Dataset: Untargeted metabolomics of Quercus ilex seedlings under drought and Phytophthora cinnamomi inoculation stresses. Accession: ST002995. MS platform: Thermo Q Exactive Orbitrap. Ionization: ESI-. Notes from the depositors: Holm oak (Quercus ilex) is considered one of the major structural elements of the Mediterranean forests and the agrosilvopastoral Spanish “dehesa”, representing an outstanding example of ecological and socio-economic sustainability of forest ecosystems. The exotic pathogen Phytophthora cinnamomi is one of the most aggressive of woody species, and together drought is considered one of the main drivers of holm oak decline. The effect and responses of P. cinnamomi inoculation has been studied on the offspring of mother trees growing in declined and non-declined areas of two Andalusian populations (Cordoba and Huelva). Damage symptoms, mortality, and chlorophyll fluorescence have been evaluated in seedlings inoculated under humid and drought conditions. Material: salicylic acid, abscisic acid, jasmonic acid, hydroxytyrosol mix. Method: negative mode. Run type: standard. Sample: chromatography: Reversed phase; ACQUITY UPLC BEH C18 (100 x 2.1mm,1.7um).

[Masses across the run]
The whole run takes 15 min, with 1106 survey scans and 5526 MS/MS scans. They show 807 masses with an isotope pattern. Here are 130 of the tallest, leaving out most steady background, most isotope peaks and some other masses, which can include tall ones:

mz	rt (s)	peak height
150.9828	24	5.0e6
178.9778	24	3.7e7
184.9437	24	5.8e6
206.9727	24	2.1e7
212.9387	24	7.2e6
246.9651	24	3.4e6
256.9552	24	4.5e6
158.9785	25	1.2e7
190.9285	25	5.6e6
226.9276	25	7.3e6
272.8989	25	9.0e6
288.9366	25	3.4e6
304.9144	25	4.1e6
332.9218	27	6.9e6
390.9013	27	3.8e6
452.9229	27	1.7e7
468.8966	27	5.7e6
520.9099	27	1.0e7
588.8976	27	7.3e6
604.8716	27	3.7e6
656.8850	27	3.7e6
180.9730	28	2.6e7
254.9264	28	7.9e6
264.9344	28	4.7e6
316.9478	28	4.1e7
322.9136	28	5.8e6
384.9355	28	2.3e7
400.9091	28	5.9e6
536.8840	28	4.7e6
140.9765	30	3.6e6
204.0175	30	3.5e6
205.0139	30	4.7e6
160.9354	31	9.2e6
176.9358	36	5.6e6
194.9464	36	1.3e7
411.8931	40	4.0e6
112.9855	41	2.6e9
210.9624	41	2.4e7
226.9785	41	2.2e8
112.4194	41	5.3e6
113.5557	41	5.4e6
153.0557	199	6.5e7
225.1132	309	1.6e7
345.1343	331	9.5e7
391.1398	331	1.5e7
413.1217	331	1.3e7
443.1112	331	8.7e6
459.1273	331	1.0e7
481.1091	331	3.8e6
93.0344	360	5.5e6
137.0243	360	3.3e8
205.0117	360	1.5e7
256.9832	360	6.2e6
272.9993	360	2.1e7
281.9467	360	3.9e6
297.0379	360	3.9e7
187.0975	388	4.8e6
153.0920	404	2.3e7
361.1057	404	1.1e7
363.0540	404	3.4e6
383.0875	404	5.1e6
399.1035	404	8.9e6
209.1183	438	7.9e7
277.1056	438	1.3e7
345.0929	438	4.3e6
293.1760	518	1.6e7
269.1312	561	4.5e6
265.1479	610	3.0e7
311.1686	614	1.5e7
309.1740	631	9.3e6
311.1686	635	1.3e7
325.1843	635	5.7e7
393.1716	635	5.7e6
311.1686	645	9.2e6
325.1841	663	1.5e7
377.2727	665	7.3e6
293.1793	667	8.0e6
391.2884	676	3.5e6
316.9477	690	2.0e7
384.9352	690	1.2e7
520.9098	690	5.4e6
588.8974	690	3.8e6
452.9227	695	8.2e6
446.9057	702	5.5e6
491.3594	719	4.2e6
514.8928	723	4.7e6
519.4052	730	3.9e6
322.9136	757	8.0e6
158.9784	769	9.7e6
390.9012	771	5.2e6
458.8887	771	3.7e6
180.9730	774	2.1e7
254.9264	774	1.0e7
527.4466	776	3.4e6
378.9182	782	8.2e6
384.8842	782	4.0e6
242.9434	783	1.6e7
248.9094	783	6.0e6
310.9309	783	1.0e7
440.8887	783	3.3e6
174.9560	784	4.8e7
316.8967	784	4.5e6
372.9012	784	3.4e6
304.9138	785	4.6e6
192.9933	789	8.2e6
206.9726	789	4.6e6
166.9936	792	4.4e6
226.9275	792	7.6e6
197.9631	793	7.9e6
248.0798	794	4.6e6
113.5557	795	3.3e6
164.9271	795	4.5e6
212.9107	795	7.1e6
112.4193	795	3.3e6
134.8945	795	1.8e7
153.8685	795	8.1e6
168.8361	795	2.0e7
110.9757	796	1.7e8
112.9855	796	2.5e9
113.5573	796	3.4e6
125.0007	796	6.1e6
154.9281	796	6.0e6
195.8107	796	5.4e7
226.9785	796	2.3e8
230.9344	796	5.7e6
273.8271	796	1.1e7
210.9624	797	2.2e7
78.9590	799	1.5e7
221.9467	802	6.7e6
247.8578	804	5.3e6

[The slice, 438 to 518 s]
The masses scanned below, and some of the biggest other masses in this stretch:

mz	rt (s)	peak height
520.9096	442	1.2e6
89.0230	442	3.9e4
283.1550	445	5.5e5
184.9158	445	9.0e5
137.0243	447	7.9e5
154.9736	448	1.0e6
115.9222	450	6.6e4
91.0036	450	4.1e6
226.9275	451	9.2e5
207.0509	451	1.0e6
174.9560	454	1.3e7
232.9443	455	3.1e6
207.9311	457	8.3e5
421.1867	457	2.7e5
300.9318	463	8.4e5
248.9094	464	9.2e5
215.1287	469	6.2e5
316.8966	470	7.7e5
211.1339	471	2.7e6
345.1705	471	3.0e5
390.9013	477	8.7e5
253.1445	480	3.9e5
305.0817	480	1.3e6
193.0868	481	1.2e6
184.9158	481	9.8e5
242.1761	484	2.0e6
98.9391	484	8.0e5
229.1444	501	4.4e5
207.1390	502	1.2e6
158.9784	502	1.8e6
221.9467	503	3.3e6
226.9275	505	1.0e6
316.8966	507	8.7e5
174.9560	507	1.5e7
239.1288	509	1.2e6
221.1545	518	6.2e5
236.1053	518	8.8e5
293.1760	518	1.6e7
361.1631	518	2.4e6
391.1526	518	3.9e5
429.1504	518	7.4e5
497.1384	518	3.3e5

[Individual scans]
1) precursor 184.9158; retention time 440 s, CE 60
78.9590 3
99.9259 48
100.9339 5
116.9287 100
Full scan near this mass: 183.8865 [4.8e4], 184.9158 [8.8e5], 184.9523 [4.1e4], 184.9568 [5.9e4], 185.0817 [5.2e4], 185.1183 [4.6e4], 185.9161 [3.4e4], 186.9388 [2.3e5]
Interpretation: Likely inorganic or metal-containing ion.

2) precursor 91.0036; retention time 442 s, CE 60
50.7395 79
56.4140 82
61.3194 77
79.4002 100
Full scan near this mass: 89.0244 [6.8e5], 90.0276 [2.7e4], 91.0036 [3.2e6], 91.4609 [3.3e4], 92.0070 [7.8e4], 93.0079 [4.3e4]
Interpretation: Best ion formula, uncertain: C2H3O4-. This scan alone may not settle the call.

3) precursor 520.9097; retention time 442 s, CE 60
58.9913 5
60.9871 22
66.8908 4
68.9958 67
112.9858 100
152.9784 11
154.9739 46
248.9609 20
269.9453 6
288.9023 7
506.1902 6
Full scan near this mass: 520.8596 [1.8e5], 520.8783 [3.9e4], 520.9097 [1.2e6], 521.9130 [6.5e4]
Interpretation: Likely inorganic or metal-containing ion.

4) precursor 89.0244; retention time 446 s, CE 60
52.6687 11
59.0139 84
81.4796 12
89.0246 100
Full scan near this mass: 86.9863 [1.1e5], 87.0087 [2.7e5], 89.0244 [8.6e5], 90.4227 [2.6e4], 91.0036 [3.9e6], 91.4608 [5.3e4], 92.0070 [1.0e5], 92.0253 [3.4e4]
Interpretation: C3H5O3-; most likely C3H6O3 as [M-H]-. No structure assigned. This scan alone may not settle the call.
Peak formulas, by exact mass: 59.0139 C2H3O2- loss of CH2O | 89.0246 C3H5O3- (precursor)
Chance of each structure for C3H6O3 [M-H]-: 2-methyloxirane-2,3-diol, CC1(O)OC1O, p=24% | Dihydroxyacetone, O=C(CO)CO, p=11% | Methoxyacetic acid, COCC(=O)O, p=10% | something else, p=55%

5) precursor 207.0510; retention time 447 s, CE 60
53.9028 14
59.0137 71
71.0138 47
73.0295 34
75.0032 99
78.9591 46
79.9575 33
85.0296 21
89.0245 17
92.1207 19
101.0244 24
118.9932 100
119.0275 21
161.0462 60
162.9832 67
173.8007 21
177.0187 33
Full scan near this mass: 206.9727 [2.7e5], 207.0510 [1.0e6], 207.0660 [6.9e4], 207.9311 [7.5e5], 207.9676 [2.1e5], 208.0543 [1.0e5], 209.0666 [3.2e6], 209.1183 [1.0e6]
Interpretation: The ion is C7H11O7-. Some main peaks are unassigned, so the spectrum may be mixed.

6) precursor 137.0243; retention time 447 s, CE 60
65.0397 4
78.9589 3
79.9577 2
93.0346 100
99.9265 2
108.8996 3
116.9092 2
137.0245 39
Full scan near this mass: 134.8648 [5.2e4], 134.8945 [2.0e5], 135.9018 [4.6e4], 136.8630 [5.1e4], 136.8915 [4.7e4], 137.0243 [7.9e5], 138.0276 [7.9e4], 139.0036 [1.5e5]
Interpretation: C7H5O3-; most likely C7H6O3 as [M-H]-. No structure assigned. Likely class: Benzene and substituted derivatives.
Peak formulas, by exact mass: 65.0397 C5H5- loss of C2O3 | 93.0346 C6H5O- loss of CO2 | 137.0245 C7H5O3- (precursor)

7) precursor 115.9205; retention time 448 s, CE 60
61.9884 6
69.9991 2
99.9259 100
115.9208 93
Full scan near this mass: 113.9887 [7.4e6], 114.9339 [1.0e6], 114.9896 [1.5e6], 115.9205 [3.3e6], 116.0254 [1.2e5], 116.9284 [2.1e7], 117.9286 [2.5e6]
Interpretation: Likely inorganic or metal-containing ion.

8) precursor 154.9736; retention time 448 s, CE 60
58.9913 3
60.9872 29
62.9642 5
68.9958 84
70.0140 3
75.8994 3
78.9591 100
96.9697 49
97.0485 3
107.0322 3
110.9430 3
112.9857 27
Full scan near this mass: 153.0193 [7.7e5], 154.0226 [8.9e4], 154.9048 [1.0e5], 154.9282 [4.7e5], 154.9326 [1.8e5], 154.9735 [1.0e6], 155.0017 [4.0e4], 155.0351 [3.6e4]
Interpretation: Likely inorganic or metal-containing ion.

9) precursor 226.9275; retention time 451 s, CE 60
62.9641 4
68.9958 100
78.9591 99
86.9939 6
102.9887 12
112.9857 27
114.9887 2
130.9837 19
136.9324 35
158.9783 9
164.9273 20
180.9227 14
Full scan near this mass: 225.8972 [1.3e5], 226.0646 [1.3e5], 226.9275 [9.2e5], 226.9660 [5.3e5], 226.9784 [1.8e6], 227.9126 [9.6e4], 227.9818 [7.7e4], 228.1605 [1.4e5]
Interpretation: Likely inorganic or metal-containing ion. The spectrum may be mixed.

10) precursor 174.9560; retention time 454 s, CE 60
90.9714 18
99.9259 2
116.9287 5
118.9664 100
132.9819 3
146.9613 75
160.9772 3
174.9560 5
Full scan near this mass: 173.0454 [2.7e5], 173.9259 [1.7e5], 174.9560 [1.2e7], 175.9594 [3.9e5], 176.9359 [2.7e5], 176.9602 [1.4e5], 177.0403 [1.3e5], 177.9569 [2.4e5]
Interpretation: Reads as calcium adduct ion (CaC3H3O6-).

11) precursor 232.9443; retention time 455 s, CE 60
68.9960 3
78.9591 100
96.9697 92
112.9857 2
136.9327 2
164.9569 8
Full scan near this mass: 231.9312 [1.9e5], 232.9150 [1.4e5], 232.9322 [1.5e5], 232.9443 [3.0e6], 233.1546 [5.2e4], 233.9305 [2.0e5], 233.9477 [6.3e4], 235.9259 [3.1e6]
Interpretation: Likely inorganic or metal-containing ion.

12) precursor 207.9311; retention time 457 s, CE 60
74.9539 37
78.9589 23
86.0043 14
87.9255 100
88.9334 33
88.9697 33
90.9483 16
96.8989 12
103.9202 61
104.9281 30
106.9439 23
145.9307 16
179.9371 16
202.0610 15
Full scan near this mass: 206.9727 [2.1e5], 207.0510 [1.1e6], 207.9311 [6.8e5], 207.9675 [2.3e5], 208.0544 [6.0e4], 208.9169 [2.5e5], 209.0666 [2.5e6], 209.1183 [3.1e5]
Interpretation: Likely inorganic or metal-containing ion.

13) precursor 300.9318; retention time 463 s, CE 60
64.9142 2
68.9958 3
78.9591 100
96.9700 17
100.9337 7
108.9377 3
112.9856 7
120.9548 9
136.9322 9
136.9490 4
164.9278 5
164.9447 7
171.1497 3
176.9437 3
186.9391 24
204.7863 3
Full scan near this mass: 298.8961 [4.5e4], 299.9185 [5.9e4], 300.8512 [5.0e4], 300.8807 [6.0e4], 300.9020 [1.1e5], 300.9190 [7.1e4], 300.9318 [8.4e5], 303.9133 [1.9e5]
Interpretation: Likely inorganic or metal-containing ion.

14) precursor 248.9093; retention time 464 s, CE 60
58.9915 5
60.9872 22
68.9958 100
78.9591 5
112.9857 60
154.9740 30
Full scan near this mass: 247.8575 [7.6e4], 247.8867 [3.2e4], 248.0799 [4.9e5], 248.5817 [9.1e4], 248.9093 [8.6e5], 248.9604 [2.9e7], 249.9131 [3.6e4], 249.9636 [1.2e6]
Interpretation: Likely inorganic or metal-containing ion. The spectrum may be mixed.

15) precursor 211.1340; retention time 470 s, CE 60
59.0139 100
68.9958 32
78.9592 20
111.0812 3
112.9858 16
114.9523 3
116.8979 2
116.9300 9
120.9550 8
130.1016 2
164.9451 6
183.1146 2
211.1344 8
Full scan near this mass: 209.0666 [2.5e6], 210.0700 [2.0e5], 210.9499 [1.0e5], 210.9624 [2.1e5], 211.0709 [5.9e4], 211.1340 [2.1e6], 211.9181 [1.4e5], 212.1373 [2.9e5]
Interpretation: Best ion formula, uncertain: C12H19O3-.
Peak formulas, by exact mass: 59.0139 C2H3O2- | 211.1344 C12H19O3- (precursor)
Chance of each structure for C12H20O3 [M-H]-: Dihydrojasmonic Acid, CCCCCC1C(=O)CCC1CC(=O)O, p=17% | something else, p=83%

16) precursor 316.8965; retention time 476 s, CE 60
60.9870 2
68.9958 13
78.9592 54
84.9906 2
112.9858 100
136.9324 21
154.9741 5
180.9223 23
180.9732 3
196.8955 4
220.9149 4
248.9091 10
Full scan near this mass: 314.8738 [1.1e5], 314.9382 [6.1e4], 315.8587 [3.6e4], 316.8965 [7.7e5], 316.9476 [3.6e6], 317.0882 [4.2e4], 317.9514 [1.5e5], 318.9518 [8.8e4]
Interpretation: Likely inorganic or metal-containing ion. The spectrum may be mixed.

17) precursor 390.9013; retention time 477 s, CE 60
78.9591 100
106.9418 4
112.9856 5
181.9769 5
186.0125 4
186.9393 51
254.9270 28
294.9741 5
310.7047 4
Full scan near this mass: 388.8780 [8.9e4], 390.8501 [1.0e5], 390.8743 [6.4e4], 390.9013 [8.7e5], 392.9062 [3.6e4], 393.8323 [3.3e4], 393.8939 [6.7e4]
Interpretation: Likely inorganic or metal-containing ion.

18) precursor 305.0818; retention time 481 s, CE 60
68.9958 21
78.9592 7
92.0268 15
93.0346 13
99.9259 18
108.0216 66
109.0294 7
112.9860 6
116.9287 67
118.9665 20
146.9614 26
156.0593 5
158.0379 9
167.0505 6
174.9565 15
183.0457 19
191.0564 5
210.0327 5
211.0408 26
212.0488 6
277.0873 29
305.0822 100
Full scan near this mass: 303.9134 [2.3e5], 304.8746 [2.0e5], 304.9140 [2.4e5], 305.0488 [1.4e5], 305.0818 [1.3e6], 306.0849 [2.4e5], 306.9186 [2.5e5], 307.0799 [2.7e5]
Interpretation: C19H13O4-; most likely C19H14O4 as [M-H]-. No structure assigned.
Peak formulas, by exact mass: 92.0268 C6H4O-• | 93.0346 C6H5O- | 108.0216 C6H4O2-• | 109.0294 C6H5O2- | 158.0379 C10H6O2-• | 167.0505 C12H7O- | 183.0457 C12H7O2- | 211.0408 C13H7O3- loss of C6H6O | 277.0873 C18H13O3- loss of CO | 305.0822 C19H13O4- (precursor)

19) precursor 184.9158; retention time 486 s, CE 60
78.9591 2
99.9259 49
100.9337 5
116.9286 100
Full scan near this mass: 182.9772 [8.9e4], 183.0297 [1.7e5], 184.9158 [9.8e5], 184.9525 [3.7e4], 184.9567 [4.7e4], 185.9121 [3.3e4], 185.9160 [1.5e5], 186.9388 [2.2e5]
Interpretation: Likely inorganic or metal-containing ion.

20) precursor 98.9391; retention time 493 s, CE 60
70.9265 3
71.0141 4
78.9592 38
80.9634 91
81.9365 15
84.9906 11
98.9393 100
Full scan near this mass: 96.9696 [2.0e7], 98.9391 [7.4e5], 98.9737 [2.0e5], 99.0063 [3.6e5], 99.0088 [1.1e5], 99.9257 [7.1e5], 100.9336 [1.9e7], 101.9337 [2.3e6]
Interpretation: Likely inorganic or metal-containing ion.

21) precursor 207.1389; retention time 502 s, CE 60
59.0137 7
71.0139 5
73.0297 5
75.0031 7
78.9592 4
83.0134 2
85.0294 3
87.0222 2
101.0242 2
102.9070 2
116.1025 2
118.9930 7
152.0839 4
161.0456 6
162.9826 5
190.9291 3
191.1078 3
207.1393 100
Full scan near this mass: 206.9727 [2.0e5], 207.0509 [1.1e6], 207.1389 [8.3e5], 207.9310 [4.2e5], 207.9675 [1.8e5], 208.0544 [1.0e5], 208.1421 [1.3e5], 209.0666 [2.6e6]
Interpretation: C13H19O2-; most likely C13H20O2 as [M-H]-. No structure assigned. The spectrum may be mixed.

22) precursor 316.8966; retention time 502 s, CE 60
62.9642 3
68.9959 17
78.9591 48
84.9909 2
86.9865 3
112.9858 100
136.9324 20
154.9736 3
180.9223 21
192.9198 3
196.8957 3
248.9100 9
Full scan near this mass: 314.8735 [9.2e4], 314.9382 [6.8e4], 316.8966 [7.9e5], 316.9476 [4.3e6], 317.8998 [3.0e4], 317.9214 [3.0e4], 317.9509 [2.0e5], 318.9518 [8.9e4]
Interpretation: Likely inorganic or metal-containing ion. The spectrum may be mixed.

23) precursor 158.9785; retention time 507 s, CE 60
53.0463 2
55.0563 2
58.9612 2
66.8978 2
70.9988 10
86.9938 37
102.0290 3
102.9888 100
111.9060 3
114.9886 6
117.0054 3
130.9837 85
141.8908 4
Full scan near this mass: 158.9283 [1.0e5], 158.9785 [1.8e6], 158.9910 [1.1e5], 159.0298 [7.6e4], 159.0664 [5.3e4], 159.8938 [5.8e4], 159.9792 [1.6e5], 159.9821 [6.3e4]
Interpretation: Reads as magnesium adduct ion (MgC3H3O6-).

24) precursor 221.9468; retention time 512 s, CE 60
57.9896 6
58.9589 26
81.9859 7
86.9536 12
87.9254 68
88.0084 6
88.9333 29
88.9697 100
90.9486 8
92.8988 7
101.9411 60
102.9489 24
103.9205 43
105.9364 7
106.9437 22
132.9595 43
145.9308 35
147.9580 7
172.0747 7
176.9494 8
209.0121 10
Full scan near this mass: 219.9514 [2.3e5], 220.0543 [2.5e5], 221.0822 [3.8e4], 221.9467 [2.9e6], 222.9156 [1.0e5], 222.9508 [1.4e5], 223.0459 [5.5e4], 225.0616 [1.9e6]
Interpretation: Likely inorganic or metal-containing ion.

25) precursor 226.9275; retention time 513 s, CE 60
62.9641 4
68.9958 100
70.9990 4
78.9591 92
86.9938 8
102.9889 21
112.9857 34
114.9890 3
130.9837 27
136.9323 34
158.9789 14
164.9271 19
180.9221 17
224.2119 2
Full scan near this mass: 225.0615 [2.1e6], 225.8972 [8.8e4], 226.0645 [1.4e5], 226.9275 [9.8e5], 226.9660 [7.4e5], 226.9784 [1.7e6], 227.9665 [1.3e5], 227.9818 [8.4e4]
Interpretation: Likely inorganic or metal-containing ion. The spectrum may be mixed.

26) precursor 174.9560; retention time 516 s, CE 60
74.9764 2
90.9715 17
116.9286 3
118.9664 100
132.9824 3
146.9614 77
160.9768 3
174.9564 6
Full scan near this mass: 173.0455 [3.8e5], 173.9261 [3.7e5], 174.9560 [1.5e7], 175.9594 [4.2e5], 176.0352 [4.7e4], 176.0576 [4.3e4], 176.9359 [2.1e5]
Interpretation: Reads as calcium adduct ion (CaC3H3O6-).

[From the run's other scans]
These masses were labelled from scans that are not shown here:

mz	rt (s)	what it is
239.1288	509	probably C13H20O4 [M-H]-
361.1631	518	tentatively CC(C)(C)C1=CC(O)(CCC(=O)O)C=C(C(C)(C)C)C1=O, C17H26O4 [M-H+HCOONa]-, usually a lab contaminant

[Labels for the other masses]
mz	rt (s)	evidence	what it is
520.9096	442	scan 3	probably an inorganic or metal-containing ion
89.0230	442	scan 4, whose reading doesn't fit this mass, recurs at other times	unassigned (perhaps background, or a peak's tail)
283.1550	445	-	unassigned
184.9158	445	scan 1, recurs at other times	probably an inorganic or metal-containing ion (perhaps background, or a peak's tail)
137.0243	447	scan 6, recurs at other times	probably C7H6O3 [M-H]- (perhaps background, or a peak's tail)
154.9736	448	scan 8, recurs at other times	probably an inorganic or metal-containing ion (perhaps background, or a peak's tail)
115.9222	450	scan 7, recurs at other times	probably an inorganic or metal-containing ion (perhaps background, or a peak's tail)
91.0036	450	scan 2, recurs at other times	tentatively C2H3O4- (perhaps background, or a peak's tail)
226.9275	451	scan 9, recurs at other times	probably an inorganic or metal-containing ion (perhaps background, or a peak's tail)
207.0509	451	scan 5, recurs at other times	probably C7H11O7- (the spectrum may be mixed) (perhaps background, or a peak's tail)
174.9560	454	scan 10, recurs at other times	probably a calcium adduct ion (perhaps background, or a peak's tail)
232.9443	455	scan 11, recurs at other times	probably an inorganic or metal-containing ion (perhaps background, or a peak's tail)
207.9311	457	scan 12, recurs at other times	probably an inorganic or metal-containing ion (perhaps background, or a peak's tail)
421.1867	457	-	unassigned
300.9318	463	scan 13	probably an inorganic or metal-containing ion
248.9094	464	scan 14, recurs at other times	probably an inorganic or metal-containing ion (perhaps background, or a peak's tail)
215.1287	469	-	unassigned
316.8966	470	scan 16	probably an inorganic or metal-containing ion
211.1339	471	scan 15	tentatively C12H19O3-
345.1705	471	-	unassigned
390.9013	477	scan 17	probably an inorganic or metal-containing ion
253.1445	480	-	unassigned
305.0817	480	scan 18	probably C19H14O4 [M-H]-
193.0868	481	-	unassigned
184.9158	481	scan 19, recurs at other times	probably an inorganic or metal-containing ion (perhaps background, or a peak's tail)
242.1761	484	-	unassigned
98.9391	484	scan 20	probably an inorganic or metal-containing ion
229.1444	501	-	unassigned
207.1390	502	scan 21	probably C13H20O2 [M-H]- (the spectrum may be mixed)
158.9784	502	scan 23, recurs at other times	probably a magnesium adduct ion (perhaps background, or a peak's tail)
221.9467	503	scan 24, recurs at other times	probably an inorganic or metal-containing ion (perhaps background, or a peak's tail)
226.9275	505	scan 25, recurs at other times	probably an inorganic or metal-containing ion (perhaps background, or a peak's tail)
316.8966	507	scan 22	probably an inorganic or metal-containing ion
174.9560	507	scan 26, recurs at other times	probably a calcium adduct ion (perhaps background, or a peak's tail)
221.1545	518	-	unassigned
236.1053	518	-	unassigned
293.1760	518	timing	probably [M-H]- of the molecule that gives 361.1631 (tentatively CC(C)(C)C1=CC(O)(CCC(=O)O)C=C(C(C)(C)C)C1=O), usually a lab contaminant
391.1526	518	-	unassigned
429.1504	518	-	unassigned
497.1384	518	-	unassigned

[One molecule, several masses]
- At 518 s, 2 masses probably come from one molecule, tentatively CC(C)(C)C1=CC(O)(CCC(=O)O)C=C(C(C)(C)C)C1=O (C17H26O4), usually a lab contaminant: 361.1631 [M-H+HCOONa]- and 293.1760 [M-H]-.